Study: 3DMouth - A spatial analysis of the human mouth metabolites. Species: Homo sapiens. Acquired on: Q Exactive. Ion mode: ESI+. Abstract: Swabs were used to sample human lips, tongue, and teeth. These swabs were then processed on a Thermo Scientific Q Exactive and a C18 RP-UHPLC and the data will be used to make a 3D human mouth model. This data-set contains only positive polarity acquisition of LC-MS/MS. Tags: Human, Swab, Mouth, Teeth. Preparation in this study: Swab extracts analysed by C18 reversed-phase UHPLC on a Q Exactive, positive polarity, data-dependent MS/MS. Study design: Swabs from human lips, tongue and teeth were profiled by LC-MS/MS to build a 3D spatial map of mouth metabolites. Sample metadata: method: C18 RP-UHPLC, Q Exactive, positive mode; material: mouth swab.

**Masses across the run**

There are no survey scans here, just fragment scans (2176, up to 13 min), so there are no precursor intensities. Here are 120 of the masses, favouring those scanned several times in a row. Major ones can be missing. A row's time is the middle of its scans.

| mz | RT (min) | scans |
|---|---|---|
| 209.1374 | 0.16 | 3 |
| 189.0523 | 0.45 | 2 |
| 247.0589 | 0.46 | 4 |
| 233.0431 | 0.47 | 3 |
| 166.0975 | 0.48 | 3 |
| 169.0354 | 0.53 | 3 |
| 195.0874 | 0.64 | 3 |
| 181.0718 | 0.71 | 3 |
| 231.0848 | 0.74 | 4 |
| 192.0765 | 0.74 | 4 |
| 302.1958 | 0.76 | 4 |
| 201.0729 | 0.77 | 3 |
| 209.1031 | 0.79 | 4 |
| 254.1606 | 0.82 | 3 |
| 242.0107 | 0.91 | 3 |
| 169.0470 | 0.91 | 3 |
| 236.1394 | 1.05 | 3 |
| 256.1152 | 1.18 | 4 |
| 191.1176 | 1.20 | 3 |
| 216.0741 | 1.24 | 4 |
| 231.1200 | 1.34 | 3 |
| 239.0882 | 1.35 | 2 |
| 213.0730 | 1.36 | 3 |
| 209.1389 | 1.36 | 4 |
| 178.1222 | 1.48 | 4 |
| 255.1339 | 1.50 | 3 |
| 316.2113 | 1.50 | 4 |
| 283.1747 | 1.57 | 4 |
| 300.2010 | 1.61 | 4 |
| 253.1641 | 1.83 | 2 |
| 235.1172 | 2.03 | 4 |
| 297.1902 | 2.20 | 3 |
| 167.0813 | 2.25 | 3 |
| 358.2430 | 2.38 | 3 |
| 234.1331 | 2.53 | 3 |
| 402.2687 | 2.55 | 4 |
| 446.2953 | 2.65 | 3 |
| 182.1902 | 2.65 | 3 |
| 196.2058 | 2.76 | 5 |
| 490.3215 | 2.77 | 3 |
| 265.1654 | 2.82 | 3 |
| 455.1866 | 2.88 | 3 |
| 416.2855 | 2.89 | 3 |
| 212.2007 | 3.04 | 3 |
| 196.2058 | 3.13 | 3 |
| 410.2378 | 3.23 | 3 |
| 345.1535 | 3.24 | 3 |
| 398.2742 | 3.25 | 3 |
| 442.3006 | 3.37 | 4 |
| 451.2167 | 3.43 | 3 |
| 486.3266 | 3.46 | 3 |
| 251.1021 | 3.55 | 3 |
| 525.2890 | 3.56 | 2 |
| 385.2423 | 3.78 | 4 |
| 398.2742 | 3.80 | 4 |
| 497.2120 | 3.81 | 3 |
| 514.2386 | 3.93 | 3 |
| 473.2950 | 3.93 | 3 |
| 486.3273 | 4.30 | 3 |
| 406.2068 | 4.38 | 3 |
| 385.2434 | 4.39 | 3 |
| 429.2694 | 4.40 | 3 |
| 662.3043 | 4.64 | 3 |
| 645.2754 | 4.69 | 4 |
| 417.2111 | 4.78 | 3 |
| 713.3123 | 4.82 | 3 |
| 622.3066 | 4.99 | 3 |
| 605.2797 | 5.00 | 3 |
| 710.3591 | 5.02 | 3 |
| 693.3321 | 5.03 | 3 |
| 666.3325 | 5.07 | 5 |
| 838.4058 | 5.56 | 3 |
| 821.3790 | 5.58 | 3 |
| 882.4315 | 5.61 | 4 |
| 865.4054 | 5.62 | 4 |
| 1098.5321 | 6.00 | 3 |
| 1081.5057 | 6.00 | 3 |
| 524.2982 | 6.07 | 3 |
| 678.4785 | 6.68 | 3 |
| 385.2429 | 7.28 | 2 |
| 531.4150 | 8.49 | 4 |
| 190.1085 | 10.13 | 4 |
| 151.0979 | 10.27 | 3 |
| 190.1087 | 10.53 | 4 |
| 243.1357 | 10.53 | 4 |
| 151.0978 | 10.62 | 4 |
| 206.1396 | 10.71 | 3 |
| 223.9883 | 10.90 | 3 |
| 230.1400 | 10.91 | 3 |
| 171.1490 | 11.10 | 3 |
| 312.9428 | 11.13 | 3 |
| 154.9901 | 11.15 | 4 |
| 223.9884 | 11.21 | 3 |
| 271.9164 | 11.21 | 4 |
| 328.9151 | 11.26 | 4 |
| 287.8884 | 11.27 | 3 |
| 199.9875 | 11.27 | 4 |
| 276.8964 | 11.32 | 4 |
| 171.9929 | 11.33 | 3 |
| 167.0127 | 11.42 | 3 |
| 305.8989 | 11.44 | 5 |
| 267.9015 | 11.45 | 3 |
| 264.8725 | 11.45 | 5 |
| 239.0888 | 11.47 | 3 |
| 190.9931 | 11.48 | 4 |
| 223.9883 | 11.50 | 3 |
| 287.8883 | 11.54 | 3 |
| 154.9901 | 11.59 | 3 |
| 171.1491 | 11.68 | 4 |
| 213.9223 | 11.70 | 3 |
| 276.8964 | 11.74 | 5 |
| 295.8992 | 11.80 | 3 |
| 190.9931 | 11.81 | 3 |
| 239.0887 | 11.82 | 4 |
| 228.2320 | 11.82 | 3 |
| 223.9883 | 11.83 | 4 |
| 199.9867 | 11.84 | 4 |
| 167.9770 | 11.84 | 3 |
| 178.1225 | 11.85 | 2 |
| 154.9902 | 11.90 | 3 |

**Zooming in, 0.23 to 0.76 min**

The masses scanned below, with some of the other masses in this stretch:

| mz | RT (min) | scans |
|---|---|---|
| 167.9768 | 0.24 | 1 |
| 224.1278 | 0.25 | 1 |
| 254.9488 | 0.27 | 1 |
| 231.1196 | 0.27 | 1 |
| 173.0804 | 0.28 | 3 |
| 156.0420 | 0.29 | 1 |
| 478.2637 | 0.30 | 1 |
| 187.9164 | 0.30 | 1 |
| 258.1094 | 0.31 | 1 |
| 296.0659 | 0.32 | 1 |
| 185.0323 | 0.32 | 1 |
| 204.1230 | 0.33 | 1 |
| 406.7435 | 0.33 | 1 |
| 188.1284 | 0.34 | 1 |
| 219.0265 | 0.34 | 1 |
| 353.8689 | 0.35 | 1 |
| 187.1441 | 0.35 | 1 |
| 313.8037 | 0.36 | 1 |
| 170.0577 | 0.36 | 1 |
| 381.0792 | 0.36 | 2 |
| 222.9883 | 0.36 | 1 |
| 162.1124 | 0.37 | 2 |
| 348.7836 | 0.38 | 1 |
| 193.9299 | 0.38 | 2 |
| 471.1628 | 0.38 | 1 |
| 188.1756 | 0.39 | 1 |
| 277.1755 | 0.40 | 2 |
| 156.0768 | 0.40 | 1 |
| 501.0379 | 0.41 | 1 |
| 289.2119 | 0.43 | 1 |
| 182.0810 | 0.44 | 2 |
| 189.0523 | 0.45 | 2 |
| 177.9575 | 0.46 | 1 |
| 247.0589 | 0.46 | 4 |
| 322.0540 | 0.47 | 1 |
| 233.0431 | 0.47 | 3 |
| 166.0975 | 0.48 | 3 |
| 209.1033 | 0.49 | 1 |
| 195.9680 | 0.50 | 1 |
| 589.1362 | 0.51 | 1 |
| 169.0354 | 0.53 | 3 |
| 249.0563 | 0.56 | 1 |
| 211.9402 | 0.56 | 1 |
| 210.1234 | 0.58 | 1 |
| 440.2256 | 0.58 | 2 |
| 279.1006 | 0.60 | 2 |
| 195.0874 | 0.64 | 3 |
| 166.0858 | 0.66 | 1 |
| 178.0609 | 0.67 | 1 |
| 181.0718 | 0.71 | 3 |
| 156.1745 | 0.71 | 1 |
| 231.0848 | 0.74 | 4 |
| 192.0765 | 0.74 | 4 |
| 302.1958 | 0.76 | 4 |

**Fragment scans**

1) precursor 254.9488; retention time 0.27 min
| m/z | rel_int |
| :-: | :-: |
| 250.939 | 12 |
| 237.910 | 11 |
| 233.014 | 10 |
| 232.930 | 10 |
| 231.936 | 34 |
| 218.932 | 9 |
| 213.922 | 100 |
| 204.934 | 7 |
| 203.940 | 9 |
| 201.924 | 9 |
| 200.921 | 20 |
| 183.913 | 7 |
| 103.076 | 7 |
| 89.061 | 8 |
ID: Likely inorganic or metal-containing ion. Estimated probability 0.80.

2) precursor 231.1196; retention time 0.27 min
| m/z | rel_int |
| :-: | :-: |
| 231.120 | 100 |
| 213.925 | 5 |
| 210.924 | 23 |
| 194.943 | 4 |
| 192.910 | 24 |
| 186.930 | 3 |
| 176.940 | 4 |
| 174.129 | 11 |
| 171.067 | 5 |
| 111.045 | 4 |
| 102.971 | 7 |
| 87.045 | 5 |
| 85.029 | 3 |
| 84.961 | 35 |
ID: Best ion formula, uncertain: C9H20NaO5+. This scan alone may not settle the call.

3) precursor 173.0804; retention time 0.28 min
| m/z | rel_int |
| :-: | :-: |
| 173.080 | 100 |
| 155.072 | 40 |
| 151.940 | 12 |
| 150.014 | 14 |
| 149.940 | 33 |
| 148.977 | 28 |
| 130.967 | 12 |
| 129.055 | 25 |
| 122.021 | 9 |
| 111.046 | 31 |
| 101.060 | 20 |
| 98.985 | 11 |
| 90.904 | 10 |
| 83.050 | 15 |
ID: Ion formula C8H13O4+; adduct and structure open.

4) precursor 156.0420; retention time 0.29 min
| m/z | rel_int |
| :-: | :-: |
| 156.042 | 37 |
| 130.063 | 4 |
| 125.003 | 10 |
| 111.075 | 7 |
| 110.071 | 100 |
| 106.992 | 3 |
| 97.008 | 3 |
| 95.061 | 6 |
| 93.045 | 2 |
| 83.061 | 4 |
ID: Not annotated.

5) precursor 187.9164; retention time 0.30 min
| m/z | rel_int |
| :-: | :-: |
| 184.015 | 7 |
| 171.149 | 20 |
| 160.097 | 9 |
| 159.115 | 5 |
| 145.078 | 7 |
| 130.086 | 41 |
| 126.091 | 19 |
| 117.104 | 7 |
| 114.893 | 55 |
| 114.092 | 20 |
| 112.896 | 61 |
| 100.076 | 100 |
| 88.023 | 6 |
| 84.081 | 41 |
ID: No annotation.

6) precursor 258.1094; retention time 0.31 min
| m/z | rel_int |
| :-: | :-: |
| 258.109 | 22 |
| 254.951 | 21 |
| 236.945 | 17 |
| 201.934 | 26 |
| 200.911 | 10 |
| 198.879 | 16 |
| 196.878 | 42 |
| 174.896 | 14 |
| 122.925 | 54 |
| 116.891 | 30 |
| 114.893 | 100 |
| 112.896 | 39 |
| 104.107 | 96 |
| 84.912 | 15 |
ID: Ion formula C8H21NO6P+; adduct and structure open. Much of the strong signal is not assigned to this ion.

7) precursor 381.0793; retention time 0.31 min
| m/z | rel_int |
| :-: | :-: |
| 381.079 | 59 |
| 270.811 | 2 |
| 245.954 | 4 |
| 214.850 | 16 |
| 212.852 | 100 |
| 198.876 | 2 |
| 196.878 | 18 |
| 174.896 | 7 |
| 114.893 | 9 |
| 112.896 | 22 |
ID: Likely inorganic or metal-containing ion. Estimated probability 0.80.

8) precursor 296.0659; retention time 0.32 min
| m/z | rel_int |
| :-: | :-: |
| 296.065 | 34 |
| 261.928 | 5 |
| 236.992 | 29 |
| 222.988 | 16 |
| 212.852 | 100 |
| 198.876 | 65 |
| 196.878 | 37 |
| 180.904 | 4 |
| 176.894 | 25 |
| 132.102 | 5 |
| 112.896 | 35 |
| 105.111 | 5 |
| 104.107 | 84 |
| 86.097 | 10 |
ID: Best ion formula, uncertain: C8H20KNO6P+. Much of the strong signal is not assigned to this ion.

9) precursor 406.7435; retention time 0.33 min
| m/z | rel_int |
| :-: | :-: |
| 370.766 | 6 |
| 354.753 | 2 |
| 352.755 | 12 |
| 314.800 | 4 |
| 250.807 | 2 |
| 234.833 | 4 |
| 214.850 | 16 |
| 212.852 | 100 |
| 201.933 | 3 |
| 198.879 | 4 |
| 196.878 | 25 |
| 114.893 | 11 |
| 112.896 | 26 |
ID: Likely inorganic or metal-containing ion. Estimated probability 0.80.

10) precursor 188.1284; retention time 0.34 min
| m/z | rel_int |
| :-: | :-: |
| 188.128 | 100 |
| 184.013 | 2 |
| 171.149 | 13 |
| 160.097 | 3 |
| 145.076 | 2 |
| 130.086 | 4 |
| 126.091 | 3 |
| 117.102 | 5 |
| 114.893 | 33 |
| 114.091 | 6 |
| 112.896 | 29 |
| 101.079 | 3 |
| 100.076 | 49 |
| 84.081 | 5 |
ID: Best ion formula, uncertain: C9H18NO3+.

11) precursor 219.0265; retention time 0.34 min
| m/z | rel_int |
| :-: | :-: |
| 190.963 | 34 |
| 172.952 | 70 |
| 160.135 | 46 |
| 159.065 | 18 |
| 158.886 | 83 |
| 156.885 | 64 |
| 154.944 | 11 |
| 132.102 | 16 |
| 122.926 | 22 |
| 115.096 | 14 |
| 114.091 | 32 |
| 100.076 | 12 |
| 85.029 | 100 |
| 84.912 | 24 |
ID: Fragments with one fitting formula: 85.029 C4H5O2+.

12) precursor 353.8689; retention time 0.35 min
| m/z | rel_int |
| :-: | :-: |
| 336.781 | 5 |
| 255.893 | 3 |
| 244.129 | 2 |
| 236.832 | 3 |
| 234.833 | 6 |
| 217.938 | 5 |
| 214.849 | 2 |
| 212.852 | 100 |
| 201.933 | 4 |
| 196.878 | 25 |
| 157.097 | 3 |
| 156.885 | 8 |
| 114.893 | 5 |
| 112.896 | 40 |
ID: Likely inorganic or metal-containing ion. Estimated probability 0.80.

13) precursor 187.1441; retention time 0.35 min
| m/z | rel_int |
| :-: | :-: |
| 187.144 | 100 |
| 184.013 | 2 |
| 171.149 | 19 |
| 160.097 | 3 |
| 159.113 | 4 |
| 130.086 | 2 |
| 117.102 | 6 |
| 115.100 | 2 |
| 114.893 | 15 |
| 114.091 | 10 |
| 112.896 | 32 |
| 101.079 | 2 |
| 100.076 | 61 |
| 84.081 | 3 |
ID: Best ion formula, uncertain: C9H19N2O2+. Estimated probability 0.53.
Fragment ions:
187.144 = C9H19N2O2+ (precursor)
159.113 = C7H15N2O2+
117.102 = C5H13N2O+
114.091 = C6H12NO+
100.076 = C5H10NO+
84.081 = C5H10N+

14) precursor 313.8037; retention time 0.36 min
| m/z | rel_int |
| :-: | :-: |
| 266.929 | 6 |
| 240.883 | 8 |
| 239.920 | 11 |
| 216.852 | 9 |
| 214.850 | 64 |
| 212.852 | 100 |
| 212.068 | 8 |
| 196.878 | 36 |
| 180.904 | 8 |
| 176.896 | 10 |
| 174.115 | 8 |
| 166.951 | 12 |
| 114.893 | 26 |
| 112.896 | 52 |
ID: Likely inorganic or metal-containing ion. Estimated probability 0.80.

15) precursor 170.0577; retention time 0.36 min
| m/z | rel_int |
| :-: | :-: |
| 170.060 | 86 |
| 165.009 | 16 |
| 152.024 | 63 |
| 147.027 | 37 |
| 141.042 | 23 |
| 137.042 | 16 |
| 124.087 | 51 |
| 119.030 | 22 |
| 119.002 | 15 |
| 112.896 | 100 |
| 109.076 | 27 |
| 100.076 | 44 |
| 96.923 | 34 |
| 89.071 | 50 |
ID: Unassigned.

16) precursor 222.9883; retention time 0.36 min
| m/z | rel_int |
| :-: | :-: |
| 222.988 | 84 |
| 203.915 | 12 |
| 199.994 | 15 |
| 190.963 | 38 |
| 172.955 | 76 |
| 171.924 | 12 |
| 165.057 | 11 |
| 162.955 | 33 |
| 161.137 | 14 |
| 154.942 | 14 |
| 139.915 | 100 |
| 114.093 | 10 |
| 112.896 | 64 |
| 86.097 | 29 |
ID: Likely inorganic or metal-containing ion. Estimated probability 0.80.

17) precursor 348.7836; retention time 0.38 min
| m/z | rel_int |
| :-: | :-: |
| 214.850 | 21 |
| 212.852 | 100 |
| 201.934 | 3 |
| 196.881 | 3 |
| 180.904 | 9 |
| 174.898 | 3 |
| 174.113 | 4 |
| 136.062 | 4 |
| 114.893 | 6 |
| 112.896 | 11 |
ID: Likely inorganic or metal-containing ion. Estimated probability 0.80.

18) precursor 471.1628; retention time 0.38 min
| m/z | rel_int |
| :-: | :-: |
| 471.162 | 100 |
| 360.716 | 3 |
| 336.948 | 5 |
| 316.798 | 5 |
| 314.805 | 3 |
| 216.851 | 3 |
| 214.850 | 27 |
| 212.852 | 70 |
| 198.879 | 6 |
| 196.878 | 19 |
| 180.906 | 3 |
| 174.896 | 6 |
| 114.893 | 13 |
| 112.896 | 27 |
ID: Best ion formula, uncertain: C20H32KO10+. This ion alone may not settle the call. Much of the strong signal is not assigned to this ion.

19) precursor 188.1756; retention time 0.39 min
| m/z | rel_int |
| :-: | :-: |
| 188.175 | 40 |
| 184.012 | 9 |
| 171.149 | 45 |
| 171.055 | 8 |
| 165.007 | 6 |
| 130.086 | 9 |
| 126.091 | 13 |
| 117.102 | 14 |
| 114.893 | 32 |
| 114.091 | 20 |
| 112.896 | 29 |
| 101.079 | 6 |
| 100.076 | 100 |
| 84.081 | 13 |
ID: Tentatively N1-Acetylspermidine, CC(=O)NCCCNCCCCN or a related isomer (C9H21N3O, [M+H]+). Estimated probability 0.51. Class: Carboximidic acids and derivatives.
Possible structures for C9H21N3O [M+H]+ (probability):
0.18 N1-Acetylspermidine, CC(=O)NCCCNCCCCN
0.82 not listed
Fragment ions:
188.175 = C9H22N3O+ (precursor)
171.149 = C9H19N2O+
117.102 = C5H13N2O+
114.091 = C6H12NO+
100.076 = C5H10NO+
84.081 = C5H10N+

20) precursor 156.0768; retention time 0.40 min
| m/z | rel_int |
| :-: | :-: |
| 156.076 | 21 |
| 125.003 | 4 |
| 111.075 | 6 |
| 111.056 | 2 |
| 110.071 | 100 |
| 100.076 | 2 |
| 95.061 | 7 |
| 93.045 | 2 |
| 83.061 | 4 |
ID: Likely histidine, NC(Cc1c[nH]cn1)C(=O)O (C6H9N3O2, [M+H]+). Estimated probability 0.78. Class: Carboxylic acids and derivatives.
Possible structures for C6H9N3O2 [M+H]+ (probability):
0.78 histidine, NC(Cc1c[nH]cn1)C(=O)O
0.22 not listed
Fragment ions:
156.076 = C6H10N3O2+ (precursor)
110.071 = C5H8N3+ histidine immonium
95.061 = C5H7N2+

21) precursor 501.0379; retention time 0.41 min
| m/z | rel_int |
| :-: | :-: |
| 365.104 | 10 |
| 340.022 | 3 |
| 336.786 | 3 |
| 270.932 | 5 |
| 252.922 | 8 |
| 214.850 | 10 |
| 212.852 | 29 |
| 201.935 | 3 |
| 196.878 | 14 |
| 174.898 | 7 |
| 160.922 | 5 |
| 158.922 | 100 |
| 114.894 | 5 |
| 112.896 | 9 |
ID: Likely inorganic or metal-containing ion. Estimated probability 0.80.

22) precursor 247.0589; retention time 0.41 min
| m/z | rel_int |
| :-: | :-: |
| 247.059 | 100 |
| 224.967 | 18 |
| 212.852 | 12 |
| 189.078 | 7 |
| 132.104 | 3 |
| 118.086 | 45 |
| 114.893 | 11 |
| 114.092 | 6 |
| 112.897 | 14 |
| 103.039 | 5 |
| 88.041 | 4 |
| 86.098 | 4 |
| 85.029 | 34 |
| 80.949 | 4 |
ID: Best ion formula, uncertain: C9H12KN4O2+. This ion alone may not settle the call.

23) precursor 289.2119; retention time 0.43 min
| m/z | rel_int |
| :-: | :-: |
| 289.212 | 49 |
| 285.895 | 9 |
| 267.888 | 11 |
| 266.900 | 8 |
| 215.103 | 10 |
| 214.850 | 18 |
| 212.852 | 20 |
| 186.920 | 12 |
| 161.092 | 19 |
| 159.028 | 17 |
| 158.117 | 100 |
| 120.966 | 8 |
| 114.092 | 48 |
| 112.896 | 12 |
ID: Ion C14H29N2O4+, likely [M+H]+ of C14H28N2O4; structure open. Estimated probability 0.77.
Fragment ions:
289.212 = C14H29N2O4+ (precursor)
161.092 = C6H13N2O3+
158.117 = C8H16NO2+
114.092 = C6H12NO+

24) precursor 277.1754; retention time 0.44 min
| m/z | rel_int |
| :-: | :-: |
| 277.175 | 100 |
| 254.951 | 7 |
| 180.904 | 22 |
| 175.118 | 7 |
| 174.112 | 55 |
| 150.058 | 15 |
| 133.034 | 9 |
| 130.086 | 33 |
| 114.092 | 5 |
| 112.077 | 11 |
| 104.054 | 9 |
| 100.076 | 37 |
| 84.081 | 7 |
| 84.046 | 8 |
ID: Best ion formula, uncertain: C12H25N2O5+. This spectrum alone may not be enough to confirm it. Estimated probability 0.67.
Fragment ions:
277.175 = C12H25N2O5+ (precursor)
174.112 = C8H16NO3+
130.086 = C6H12NO2+
114.092 = C6H12NO+
100.076 = C5H10NO+
84.081 = C5H10N+

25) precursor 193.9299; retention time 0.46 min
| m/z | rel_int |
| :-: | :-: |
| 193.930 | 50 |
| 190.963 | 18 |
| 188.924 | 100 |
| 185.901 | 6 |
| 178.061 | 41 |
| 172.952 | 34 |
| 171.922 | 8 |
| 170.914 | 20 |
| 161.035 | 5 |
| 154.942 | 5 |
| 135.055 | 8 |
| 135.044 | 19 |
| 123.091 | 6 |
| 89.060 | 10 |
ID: Likely iron adduct ion: FeC3H5NO3Cl+. Estimated probability 0.96.

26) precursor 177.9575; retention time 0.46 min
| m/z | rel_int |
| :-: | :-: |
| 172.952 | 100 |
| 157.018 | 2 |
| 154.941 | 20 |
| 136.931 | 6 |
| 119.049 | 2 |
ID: Likely inorganic or metal-containing ion. Estimated probability 0.80.

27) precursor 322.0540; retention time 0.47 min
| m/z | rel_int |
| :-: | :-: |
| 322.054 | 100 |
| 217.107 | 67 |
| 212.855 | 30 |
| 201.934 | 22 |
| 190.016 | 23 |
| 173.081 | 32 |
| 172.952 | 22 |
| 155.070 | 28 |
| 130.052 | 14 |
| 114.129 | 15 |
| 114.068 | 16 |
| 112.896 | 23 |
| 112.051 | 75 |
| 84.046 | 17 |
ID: Likely inorganic or metal-containing ion. This scan alone may not settle the call. Estimated probability 0.78.

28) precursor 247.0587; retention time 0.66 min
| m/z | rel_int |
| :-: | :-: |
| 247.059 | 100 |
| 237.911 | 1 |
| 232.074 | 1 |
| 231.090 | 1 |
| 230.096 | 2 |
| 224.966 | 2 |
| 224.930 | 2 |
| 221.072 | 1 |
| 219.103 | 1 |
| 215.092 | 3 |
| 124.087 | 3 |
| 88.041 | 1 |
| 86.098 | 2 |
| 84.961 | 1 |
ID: Best ion formula, uncertain: C9H12KN4O2+. This ion alone may not settle the call.

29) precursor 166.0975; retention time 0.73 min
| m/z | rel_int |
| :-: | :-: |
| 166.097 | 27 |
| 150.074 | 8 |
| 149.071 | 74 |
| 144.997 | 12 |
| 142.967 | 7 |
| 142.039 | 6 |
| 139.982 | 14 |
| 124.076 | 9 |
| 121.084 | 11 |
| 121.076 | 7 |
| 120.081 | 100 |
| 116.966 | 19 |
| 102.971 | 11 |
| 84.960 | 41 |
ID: Ion C8H12N3O+, likely [M+H]+ of C8H11N3O; structure open.

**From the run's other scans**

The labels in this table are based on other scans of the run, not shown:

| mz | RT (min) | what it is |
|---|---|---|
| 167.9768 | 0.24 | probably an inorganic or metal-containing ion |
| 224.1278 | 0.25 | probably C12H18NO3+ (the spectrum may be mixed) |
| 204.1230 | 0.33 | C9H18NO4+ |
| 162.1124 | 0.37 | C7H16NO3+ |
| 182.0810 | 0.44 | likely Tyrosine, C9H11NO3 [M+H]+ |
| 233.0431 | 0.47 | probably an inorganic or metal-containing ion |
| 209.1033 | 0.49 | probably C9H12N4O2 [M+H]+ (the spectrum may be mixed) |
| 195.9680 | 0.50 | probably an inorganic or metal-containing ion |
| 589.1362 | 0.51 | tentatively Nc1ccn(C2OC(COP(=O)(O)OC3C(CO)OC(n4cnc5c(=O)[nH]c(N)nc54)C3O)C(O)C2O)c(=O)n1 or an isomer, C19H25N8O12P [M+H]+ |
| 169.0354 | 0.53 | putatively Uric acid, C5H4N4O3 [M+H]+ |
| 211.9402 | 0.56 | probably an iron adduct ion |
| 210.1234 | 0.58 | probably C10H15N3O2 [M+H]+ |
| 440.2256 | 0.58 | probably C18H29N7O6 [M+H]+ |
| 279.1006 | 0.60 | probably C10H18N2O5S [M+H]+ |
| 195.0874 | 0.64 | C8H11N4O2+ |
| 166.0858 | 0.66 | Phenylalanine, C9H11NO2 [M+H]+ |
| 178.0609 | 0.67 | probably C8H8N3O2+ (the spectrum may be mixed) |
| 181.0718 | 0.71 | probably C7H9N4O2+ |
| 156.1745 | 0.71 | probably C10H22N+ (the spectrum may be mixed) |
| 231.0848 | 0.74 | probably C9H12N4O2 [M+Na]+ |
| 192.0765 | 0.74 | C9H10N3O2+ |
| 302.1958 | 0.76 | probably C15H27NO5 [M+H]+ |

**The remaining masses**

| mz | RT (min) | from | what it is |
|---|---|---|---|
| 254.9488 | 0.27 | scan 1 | probably an inorganic or metal-containing ion |
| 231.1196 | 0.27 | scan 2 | tentatively C9H20NaO5+ |
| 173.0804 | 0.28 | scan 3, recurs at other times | probably C8H13O4+ (perhaps background, or a peak's tail) |
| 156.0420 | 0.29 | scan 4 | unknown |
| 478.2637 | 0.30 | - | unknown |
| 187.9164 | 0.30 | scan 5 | unknown |
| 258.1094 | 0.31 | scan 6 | probably C8H21NO6P+ (the spectrum may be mixed) |
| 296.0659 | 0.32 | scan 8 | tentatively C8H20KNO6P+ (the spectrum may be mixed) |
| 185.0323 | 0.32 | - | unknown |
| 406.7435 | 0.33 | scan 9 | probably an inorganic or metal-containing ion |
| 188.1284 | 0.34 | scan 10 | tentatively C9H18NO3+ |
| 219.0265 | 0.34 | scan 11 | unknown |
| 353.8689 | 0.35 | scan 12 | probably an inorganic or metal-containing ion |
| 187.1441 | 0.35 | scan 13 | tentatively C9H19N2O2+ |
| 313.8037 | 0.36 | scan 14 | probably an inorganic or metal-containing ion |
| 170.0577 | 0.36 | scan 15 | unknown |
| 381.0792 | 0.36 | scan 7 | probably an inorganic or metal-containing ion |
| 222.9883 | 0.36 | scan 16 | probably an inorganic or metal-containing ion |
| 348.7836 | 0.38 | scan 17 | probably an inorganic or metal-containing ion |
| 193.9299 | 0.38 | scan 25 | probably an iron adduct ion |
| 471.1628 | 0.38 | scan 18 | tentatively C20H32KO10+ (the spectrum may be mixed) |
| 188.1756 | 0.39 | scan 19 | tentatively N1-Acetylspermidine or an isomer, C9H21N3O [M+H]+ |
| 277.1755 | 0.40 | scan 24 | tentatively C12H25N2O5+ |
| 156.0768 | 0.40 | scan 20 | likely histidine, C6H9N3O2 [M+H]+ |
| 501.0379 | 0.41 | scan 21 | probably an inorganic or metal-containing ion |
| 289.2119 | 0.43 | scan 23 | probably C14H28N2O4 [M+H]+ |
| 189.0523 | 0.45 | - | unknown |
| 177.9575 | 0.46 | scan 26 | probably an inorganic or metal-containing ion |
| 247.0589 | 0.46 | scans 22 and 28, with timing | probably [M+K]+ of the molecule that gives 209.1033 (C9H12N4O2) |
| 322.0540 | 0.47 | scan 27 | probably an inorganic or metal-containing ion |
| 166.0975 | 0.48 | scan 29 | probably C8H11N3O [M+H]+ |
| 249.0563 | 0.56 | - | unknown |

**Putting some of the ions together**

- At 0.49 min, 2 masses probably come from one molecule, C9H12N4O2: 209.1033 [M+H]+ and 247.0589 [M+K]+.